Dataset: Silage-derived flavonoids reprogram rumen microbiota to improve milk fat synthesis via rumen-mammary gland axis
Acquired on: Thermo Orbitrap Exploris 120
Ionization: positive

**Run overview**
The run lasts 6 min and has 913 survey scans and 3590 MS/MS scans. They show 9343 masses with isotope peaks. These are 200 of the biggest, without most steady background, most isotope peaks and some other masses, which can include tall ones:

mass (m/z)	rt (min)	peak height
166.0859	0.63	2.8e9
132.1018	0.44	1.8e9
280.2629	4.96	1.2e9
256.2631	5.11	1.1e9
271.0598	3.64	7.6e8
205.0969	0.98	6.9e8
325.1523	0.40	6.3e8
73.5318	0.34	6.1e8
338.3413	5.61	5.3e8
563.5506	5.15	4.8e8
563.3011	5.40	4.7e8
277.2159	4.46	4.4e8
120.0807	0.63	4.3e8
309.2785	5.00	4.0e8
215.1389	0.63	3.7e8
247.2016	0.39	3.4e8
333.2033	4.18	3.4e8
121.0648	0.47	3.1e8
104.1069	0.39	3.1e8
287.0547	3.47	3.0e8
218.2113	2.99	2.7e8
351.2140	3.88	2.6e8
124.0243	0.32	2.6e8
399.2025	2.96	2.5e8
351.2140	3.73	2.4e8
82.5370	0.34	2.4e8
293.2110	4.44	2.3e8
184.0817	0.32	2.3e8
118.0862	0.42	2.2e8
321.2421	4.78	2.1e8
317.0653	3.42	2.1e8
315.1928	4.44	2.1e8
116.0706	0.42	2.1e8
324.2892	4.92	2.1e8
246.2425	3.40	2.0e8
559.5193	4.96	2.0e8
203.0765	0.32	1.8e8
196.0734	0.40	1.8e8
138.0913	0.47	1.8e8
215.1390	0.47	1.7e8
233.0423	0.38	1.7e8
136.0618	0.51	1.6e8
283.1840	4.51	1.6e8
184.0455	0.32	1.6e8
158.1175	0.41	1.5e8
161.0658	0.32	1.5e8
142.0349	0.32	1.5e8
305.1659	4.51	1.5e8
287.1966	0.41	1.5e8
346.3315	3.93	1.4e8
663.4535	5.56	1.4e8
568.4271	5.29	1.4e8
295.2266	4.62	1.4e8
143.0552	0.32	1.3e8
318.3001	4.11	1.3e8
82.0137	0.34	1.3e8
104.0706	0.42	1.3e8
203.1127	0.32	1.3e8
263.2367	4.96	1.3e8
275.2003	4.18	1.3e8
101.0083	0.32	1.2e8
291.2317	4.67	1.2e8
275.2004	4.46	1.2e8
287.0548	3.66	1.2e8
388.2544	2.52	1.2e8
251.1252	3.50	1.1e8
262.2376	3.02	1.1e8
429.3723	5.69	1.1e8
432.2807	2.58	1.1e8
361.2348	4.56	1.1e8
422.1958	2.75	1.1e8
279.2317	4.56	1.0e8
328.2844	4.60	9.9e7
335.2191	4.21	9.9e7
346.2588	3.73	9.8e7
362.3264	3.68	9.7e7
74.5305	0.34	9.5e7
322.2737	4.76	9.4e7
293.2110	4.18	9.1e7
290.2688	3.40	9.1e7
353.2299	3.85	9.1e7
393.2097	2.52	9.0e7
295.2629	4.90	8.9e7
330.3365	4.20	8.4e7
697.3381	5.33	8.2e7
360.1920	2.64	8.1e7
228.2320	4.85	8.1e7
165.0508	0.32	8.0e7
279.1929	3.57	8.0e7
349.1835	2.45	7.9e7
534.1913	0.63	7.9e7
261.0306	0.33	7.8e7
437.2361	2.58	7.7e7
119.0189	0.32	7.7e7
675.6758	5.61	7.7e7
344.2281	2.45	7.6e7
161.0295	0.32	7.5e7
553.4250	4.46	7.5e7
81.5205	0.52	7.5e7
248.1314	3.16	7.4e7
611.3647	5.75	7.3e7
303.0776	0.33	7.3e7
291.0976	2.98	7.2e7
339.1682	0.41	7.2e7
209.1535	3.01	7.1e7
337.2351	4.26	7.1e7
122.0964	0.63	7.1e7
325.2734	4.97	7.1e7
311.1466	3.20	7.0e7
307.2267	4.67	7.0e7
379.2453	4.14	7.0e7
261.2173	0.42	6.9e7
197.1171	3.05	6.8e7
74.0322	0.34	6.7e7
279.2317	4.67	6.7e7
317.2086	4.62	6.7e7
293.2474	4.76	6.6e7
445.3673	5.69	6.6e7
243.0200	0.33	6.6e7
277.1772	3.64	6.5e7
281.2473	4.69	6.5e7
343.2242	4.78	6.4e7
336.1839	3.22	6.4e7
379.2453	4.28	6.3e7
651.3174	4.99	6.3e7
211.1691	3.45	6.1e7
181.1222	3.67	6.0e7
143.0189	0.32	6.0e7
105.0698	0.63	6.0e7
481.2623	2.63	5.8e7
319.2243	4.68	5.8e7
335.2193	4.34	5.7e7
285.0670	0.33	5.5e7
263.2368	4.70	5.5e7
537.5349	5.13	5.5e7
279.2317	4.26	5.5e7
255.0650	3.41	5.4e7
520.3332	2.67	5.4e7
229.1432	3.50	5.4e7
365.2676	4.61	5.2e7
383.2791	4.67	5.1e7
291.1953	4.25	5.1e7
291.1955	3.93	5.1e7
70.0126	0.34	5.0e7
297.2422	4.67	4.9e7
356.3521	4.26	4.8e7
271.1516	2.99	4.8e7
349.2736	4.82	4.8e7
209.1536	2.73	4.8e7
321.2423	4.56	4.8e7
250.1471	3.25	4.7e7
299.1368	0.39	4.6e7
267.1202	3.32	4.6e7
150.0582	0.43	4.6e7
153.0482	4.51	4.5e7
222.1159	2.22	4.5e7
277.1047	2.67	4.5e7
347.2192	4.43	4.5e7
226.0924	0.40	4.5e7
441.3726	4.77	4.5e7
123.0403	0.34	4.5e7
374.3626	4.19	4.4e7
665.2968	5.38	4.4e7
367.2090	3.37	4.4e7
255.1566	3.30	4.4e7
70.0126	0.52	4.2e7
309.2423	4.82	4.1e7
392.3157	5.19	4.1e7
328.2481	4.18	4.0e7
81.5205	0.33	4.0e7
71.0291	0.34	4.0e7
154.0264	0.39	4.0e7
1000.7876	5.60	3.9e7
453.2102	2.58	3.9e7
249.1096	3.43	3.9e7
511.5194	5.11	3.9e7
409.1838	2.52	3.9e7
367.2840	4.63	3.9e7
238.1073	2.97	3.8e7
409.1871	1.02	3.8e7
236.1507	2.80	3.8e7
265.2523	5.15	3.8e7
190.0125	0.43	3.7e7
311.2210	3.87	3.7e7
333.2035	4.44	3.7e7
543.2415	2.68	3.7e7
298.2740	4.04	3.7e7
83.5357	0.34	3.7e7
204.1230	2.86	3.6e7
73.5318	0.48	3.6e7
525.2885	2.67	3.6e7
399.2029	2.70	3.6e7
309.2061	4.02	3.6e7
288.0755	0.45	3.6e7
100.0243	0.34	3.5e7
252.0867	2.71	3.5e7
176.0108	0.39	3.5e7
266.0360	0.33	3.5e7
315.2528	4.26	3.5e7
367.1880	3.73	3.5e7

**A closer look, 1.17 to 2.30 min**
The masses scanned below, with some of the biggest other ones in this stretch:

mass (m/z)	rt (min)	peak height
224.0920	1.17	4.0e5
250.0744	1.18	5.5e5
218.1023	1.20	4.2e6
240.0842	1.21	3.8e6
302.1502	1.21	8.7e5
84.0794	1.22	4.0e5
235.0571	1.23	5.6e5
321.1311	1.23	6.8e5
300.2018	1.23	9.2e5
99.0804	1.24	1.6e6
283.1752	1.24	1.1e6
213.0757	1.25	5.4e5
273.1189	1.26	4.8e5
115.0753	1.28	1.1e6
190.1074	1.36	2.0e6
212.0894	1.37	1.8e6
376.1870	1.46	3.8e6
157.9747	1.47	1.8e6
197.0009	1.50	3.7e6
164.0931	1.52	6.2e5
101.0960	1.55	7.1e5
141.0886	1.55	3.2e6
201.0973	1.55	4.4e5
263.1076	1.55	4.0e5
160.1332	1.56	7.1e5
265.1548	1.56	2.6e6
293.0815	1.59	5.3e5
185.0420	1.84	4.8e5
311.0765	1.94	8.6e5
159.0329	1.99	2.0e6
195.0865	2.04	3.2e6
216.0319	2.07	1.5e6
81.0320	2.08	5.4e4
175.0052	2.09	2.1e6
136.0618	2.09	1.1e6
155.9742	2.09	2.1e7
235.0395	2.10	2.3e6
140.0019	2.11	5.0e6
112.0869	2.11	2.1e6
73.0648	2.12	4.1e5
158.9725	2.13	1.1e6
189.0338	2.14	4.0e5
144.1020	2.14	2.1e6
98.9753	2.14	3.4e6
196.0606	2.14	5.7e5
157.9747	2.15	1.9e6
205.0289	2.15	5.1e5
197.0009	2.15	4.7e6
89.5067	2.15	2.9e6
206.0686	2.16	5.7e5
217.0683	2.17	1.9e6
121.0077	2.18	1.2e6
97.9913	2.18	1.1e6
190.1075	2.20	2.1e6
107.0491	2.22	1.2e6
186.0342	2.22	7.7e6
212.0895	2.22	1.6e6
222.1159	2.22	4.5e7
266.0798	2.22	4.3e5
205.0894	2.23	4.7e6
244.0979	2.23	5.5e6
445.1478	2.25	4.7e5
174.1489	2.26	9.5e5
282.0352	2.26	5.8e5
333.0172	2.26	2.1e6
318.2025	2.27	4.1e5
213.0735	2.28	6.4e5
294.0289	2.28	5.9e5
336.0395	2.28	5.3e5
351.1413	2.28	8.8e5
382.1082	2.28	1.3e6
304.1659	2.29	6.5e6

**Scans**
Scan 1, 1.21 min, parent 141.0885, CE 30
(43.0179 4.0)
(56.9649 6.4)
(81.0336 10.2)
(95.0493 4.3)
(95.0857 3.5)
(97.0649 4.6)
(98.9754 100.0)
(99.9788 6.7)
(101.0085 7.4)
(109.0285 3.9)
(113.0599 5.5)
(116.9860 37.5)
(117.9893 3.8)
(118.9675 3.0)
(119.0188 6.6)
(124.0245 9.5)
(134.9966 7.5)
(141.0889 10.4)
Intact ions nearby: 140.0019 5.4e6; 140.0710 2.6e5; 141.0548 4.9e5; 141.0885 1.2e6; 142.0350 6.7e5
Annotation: Small ions: 81.0336 C5H5O+. No formula scored well. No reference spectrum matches. The spectrum may be mixed.

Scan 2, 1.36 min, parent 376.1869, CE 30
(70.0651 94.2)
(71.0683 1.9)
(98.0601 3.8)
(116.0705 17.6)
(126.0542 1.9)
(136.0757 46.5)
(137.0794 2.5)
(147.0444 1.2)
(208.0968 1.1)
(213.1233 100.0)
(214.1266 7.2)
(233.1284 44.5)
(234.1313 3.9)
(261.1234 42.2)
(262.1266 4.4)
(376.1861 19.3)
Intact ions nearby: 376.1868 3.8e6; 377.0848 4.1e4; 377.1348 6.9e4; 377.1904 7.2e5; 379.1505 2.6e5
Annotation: Likely Tyr-Pro-Pro, NC(Cc1ccc(O)cc1)C(=O)N1CCCC1C(=O)N1CCCC1C(=O)O or a close isomer (C19H25N3O5, [M+H]+). Class: Polypeptides.

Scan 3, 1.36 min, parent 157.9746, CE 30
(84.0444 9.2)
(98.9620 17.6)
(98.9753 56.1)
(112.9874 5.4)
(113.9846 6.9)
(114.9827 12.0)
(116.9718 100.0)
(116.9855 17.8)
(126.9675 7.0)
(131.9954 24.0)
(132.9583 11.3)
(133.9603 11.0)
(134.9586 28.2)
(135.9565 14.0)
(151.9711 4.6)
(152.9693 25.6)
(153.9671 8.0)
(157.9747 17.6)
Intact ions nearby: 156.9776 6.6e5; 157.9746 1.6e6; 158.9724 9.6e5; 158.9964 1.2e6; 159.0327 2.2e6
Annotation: Likely inorganic or metal-containing ion. The spectrum may be mixed.

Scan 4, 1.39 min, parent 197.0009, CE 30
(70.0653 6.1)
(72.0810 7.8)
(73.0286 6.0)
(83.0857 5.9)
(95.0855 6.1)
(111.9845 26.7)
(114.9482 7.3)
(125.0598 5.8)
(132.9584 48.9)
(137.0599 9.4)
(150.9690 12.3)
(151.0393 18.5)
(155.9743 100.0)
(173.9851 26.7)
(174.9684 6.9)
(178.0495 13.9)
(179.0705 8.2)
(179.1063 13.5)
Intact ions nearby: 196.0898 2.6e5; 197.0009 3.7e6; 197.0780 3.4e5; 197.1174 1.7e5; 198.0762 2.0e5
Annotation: Likely metal adduct ion.

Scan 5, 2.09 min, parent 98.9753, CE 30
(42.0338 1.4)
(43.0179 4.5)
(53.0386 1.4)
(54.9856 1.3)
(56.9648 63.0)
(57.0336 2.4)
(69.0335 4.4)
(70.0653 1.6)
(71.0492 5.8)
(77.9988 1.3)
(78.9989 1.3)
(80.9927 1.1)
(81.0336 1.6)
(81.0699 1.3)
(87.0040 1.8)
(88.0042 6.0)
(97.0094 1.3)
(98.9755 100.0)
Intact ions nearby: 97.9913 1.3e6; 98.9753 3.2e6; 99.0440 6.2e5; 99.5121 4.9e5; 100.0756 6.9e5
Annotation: Mass differences fit C2H2O to 56.9648. No formula scored well. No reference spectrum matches.

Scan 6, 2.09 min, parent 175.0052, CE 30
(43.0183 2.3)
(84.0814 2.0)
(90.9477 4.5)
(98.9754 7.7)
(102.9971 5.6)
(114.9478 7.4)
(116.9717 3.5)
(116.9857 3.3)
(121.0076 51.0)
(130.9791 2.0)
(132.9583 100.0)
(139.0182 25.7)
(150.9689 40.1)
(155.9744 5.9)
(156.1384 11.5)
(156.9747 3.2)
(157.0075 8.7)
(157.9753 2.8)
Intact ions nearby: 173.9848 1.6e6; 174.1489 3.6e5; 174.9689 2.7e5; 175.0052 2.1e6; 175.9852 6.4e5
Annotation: Likely inorganic or metal-containing ion.

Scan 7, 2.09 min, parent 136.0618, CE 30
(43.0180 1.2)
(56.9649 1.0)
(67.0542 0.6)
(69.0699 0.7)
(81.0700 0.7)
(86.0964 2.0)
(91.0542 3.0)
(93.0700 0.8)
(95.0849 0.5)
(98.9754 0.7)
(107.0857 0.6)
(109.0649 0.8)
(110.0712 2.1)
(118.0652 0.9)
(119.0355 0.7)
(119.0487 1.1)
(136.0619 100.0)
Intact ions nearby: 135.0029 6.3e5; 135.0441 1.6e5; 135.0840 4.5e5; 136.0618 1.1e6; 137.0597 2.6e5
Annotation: Mass differences fit NH3 to 119.0355. Tentative composition C5H6N5+.

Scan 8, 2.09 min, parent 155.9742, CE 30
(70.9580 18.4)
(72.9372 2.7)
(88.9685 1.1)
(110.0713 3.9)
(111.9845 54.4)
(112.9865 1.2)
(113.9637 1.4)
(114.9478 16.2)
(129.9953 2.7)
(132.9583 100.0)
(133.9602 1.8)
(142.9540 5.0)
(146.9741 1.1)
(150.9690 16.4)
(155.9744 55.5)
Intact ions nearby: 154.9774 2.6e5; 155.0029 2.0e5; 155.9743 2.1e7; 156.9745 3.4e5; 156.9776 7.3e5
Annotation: Likely inorganic or metal-containing ion.

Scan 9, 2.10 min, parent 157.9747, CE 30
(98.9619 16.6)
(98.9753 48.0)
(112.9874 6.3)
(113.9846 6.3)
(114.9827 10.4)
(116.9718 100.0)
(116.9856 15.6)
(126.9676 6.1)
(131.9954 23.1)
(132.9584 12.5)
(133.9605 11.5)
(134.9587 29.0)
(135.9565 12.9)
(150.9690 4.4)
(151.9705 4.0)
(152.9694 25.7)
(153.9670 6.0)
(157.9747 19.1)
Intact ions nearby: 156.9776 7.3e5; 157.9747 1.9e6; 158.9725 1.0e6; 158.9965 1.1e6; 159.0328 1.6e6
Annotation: Likely inorganic or metal-containing ion.

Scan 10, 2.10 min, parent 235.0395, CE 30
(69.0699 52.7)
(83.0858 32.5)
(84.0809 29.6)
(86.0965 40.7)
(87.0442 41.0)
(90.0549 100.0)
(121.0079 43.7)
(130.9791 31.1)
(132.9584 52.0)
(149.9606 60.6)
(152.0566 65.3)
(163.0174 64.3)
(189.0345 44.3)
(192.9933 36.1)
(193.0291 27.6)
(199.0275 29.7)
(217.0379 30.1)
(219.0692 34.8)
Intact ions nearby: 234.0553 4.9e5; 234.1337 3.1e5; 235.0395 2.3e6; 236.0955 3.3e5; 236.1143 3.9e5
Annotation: Mass differences fit C2H2O to 193.0291, C3H6 to 192.9933, CH2O2 to 189.0345. Small ions: 90.0549 C3H8NO2+, 87.0442 C4H7O2+, 84.0809 C5H10N+, 83.0858 C6H11+, 69.0699 C5H9+. Often a marker: 84.0809 (lysine or pipecolate immonium); isomers are possible. No formula scored well. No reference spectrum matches.

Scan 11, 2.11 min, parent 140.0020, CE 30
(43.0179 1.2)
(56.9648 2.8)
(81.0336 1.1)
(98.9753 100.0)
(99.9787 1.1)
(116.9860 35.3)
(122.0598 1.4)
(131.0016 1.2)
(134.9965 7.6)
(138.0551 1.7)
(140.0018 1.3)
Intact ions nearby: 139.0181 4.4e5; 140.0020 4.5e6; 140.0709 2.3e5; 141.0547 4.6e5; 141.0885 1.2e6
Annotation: Likely inorganic or metal-containing ion.

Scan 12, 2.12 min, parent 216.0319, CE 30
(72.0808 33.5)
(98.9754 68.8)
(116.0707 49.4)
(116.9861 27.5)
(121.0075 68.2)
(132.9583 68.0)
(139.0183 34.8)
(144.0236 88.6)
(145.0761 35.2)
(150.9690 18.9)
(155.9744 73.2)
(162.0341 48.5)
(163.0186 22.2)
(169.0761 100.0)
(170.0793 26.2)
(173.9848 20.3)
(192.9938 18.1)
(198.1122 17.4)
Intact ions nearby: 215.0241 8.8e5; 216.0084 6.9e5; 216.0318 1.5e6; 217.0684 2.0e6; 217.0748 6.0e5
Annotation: No formula scored well. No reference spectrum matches. The spectrum may be mixed.

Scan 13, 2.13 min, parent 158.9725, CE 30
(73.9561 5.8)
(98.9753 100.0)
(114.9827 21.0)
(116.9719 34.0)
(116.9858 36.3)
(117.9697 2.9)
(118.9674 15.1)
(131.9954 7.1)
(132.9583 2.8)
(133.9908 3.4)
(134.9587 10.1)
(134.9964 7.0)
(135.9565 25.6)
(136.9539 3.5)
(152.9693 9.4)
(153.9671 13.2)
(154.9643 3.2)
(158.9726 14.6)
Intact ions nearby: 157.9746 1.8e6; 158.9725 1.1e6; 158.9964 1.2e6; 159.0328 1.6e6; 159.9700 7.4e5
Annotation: Likely inorganic or metal-containing ion. The spectrum may be mixed.

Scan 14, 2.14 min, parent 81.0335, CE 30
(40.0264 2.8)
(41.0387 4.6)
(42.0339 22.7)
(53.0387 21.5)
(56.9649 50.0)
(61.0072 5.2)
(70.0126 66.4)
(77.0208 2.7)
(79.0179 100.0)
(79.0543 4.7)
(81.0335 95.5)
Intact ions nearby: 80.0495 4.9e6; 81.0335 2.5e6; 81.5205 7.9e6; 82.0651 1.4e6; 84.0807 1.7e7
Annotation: Likely formula C5H4O ([M+H]+, ion C5H5O+). The spectrum may be mixed.

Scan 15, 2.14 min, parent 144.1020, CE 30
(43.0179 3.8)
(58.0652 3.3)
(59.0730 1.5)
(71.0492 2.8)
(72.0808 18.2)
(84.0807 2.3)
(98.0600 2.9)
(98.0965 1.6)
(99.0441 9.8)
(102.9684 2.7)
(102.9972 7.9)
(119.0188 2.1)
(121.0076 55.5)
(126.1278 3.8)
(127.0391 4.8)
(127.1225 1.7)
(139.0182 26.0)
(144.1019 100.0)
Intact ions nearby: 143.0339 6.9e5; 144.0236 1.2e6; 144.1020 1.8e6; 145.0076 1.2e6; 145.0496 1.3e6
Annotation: Ion formula C7H14NO2+; adduct and structure open. Possibly formed in the source. The spectrum may be mixed.

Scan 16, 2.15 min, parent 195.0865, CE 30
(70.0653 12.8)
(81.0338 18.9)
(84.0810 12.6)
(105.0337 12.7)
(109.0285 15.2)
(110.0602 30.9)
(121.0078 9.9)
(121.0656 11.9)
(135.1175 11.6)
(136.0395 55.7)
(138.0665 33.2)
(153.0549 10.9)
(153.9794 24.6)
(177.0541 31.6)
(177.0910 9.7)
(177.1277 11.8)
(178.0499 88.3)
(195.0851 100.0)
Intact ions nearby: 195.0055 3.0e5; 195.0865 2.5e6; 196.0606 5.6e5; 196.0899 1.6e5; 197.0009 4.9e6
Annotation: Small ions: 138.0665 C6H8N3O+, 110.0602 C6H8NO+, 84.0810 C5H10N+, 70.0653 C4H8N+. No formula scored well. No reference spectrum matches.

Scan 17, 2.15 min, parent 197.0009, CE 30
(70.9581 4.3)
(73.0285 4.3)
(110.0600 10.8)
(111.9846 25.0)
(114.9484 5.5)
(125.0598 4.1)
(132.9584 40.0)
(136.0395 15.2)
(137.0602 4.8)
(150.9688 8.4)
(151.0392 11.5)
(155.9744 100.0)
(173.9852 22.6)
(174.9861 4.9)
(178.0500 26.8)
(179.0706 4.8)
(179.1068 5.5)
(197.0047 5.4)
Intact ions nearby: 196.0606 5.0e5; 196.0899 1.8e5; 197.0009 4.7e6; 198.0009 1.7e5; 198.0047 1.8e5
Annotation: Likely metal adduct ion.

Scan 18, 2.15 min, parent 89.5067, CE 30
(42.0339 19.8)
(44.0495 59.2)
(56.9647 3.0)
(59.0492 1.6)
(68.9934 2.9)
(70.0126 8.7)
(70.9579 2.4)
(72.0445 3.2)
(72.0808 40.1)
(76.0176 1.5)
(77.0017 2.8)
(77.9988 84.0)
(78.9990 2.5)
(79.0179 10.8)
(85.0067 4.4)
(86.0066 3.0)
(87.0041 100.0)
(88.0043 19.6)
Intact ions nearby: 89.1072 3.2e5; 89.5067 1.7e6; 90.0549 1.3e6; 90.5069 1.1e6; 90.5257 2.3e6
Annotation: No formula scored well. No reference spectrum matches. The spectrum may be mixed.

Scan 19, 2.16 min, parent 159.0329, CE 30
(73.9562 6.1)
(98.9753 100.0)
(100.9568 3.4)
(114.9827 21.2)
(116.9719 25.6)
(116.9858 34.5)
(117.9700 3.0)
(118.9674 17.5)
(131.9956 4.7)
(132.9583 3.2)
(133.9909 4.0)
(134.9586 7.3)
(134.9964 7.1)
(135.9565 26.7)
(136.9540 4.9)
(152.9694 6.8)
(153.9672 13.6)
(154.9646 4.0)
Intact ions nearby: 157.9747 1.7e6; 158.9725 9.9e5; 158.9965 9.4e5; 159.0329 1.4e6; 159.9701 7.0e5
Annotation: Likely inorganic or metal-containing ion. The spectrum may be mixed.

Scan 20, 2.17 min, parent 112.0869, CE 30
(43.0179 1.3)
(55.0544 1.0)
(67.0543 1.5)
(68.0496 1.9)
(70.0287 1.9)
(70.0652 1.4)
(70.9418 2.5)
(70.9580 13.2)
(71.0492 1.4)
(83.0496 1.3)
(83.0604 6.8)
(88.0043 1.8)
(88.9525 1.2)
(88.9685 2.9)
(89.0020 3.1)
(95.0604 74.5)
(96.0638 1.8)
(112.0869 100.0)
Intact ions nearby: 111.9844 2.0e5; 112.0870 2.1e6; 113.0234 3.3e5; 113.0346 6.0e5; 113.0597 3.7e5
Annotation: Mass differences fit NH3 to 95.0604. Tentatively Histamine, NCCc1c[nH]cn1 (C5H9N3, [M+H]+). The call may need more than this one scan.
Ranked candidates for C5H9N3 [M+H]+:
  0.68 Histamine, NCCc1c[nH]cn1
  0.32 something else

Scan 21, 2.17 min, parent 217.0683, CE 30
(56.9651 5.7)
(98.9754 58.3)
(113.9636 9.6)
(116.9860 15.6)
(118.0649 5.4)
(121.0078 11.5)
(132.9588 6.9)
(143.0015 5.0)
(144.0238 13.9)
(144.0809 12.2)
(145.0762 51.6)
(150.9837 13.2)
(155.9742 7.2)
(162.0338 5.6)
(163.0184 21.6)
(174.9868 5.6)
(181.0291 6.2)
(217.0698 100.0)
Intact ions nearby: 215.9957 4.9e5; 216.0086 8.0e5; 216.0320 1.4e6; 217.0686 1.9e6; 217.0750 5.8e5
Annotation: Tentative composition C7H14NaO6+. The call may need more than this one scan. Some main peaks are unassigned, so the spectrum may be mixed.

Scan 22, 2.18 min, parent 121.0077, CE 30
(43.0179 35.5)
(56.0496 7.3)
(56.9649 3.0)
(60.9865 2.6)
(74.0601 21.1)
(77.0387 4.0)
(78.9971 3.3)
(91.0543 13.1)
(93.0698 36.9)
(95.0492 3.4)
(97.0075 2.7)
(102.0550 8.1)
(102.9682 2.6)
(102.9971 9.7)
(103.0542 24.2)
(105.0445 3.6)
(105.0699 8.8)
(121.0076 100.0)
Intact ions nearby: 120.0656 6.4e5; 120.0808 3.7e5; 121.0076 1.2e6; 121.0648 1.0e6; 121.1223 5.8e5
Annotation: Small ions: 43.0179 C2H3O+. No formula scored well. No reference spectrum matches. The spectrum may be mixed.

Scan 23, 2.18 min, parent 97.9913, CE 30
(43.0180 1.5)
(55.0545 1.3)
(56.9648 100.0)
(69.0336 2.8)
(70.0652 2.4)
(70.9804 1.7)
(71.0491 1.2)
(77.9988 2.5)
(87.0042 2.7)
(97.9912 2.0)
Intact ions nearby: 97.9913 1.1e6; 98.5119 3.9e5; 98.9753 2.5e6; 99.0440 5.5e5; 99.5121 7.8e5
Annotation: Likely inorganic or metal-containing ion.

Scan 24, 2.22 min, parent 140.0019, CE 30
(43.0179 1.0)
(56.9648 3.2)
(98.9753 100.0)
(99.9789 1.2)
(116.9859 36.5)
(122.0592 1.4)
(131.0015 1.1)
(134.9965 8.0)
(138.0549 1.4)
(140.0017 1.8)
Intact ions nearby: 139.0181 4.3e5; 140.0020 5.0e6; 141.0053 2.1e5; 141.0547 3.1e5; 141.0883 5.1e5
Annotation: Likely inorganic or metal-containing ion.

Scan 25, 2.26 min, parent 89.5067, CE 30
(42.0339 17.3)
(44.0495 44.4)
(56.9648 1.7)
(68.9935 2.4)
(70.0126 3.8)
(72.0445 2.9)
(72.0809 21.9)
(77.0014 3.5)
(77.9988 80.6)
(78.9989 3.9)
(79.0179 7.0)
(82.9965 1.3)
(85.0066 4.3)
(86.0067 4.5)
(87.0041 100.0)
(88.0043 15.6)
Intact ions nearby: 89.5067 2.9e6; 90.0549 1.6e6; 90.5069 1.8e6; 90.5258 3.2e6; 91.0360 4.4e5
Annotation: No formula scored well. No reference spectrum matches.

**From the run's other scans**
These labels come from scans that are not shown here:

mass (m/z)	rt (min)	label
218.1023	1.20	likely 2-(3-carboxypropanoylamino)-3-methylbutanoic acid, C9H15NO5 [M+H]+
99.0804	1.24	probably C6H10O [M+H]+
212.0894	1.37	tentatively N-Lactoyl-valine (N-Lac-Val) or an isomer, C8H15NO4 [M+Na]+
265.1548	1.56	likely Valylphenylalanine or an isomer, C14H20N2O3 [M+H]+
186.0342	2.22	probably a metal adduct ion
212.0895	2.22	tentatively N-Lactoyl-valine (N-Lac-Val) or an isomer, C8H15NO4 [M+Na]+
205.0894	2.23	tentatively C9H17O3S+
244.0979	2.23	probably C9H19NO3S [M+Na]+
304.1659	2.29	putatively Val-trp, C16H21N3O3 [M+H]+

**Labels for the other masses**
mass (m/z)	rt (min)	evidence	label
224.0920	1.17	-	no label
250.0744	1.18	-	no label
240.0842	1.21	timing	probably [M+Na]+ of the molecule that gives 218.1023 (C9H15NO5)
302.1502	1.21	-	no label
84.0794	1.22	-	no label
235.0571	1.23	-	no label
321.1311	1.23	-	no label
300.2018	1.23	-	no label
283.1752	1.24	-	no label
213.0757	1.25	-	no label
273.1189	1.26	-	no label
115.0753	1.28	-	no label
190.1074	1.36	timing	probably [M+H]+ of the molecule that gives 212.0894 (tentatively N-Lactoyl-valine (N-Lac-Val) or an isomer)
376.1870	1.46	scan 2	likely Tyr-Pro-Pro or an isomer, C19H25N3O5 [M+H]+
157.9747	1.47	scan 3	probably an inorganic or metal-containing ion
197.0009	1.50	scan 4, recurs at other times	probably a metal adduct ion (perhaps background, or a peak's tail)
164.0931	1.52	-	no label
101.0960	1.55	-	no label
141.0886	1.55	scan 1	no label
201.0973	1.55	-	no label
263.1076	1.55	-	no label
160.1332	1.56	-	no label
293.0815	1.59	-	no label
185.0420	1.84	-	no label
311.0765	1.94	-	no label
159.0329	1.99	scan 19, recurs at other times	probably an inorganic or metal-containing ion (perhaps background, or a peak's tail)
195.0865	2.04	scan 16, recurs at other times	no label (perhaps background, or a peak's tail)
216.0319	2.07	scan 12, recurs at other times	no label (perhaps background, or a peak's tail)
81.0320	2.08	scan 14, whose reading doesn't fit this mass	no label
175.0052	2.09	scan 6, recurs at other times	probably an inorganic or metal-containing ion (perhaps background, or a peak's tail)
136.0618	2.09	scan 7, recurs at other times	tentatively C5H6N5+ (perhaps background, or a peak's tail)
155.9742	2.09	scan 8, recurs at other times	probably an inorganic or metal-containing ion (perhaps background, or a peak's tail)
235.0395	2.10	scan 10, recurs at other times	no label (perhaps background, or a peak's tail)
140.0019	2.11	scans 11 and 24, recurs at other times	probably an inorganic or metal-containing ion (perhaps background, or a peak's tail)
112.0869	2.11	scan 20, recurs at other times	tentatively Histamine, C5H9N3 [M+H]+ (perhaps background, or a peak's tail)
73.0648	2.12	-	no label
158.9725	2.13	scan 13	probably an inorganic or metal-containing ion
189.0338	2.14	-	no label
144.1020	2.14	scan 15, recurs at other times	probably C7H14NO2+ (the spectrum may be mixed) (perhaps background, or a peak's tail)
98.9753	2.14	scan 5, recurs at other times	no label (perhaps background, or a peak's tail)
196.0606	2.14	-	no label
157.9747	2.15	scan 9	probably an inorganic or metal-containing ion
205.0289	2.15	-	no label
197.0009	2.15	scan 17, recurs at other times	probably a metal adduct ion (perhaps background, or a peak's tail)
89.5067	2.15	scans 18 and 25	no label
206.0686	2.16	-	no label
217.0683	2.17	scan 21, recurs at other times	tentatively C7H14NaO6+ (the spectrum may be mixed) (perhaps background, or a peak's tail)
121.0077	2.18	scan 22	no label
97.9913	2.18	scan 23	probably an inorganic or metal-containing ion
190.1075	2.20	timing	probably [M+H]+ of the molecule that gives 212.0895 (tentatively N-Lactoyl-valine (N-Lac-Val) or an isomer)
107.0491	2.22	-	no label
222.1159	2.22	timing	probably [M+H]+ of the molecule that gives 244.0979 (C9H19NO3S)
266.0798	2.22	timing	probably [M+2Na-H]+ of the molecule that gives 244.0979 (C9H19NO3S)
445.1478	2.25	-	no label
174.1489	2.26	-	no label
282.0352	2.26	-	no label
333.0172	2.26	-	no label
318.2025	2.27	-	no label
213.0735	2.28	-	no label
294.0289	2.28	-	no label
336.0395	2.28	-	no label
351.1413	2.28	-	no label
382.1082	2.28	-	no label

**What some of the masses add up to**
- At 1.20 min, 2 masses probably come from one molecule, likely 2-(3-carboxypropanoylamino)-3-methylbutanoic acid (C9H15NO5): 218.1023 [M+H]+ and 240.0842 [M+Na]+.
- At 1.37 min, 2 masses probably come from one molecule, tentatively N-Lactoyl-valine (N-Lac-Val) or an isomer (C8H15NO4): 212.0894 [M+Na]+ and 190.1074 [M+H]+.
- At 2.22 min, 2 masses probably come from one molecule, tentatively N-Lactoyl-valine (N-Lac-Val) or an isomer (C8H15NO4): 212.0895 [M+Na]+ and 190.1075 [M+H]+.
- At 2.23 min, 3 masses probably come from one molecule, C9H19NO3S: 244.0979 [M+Na]+, 222.1159 [M+H]+ and 266.0798 [M+2Na-H]+.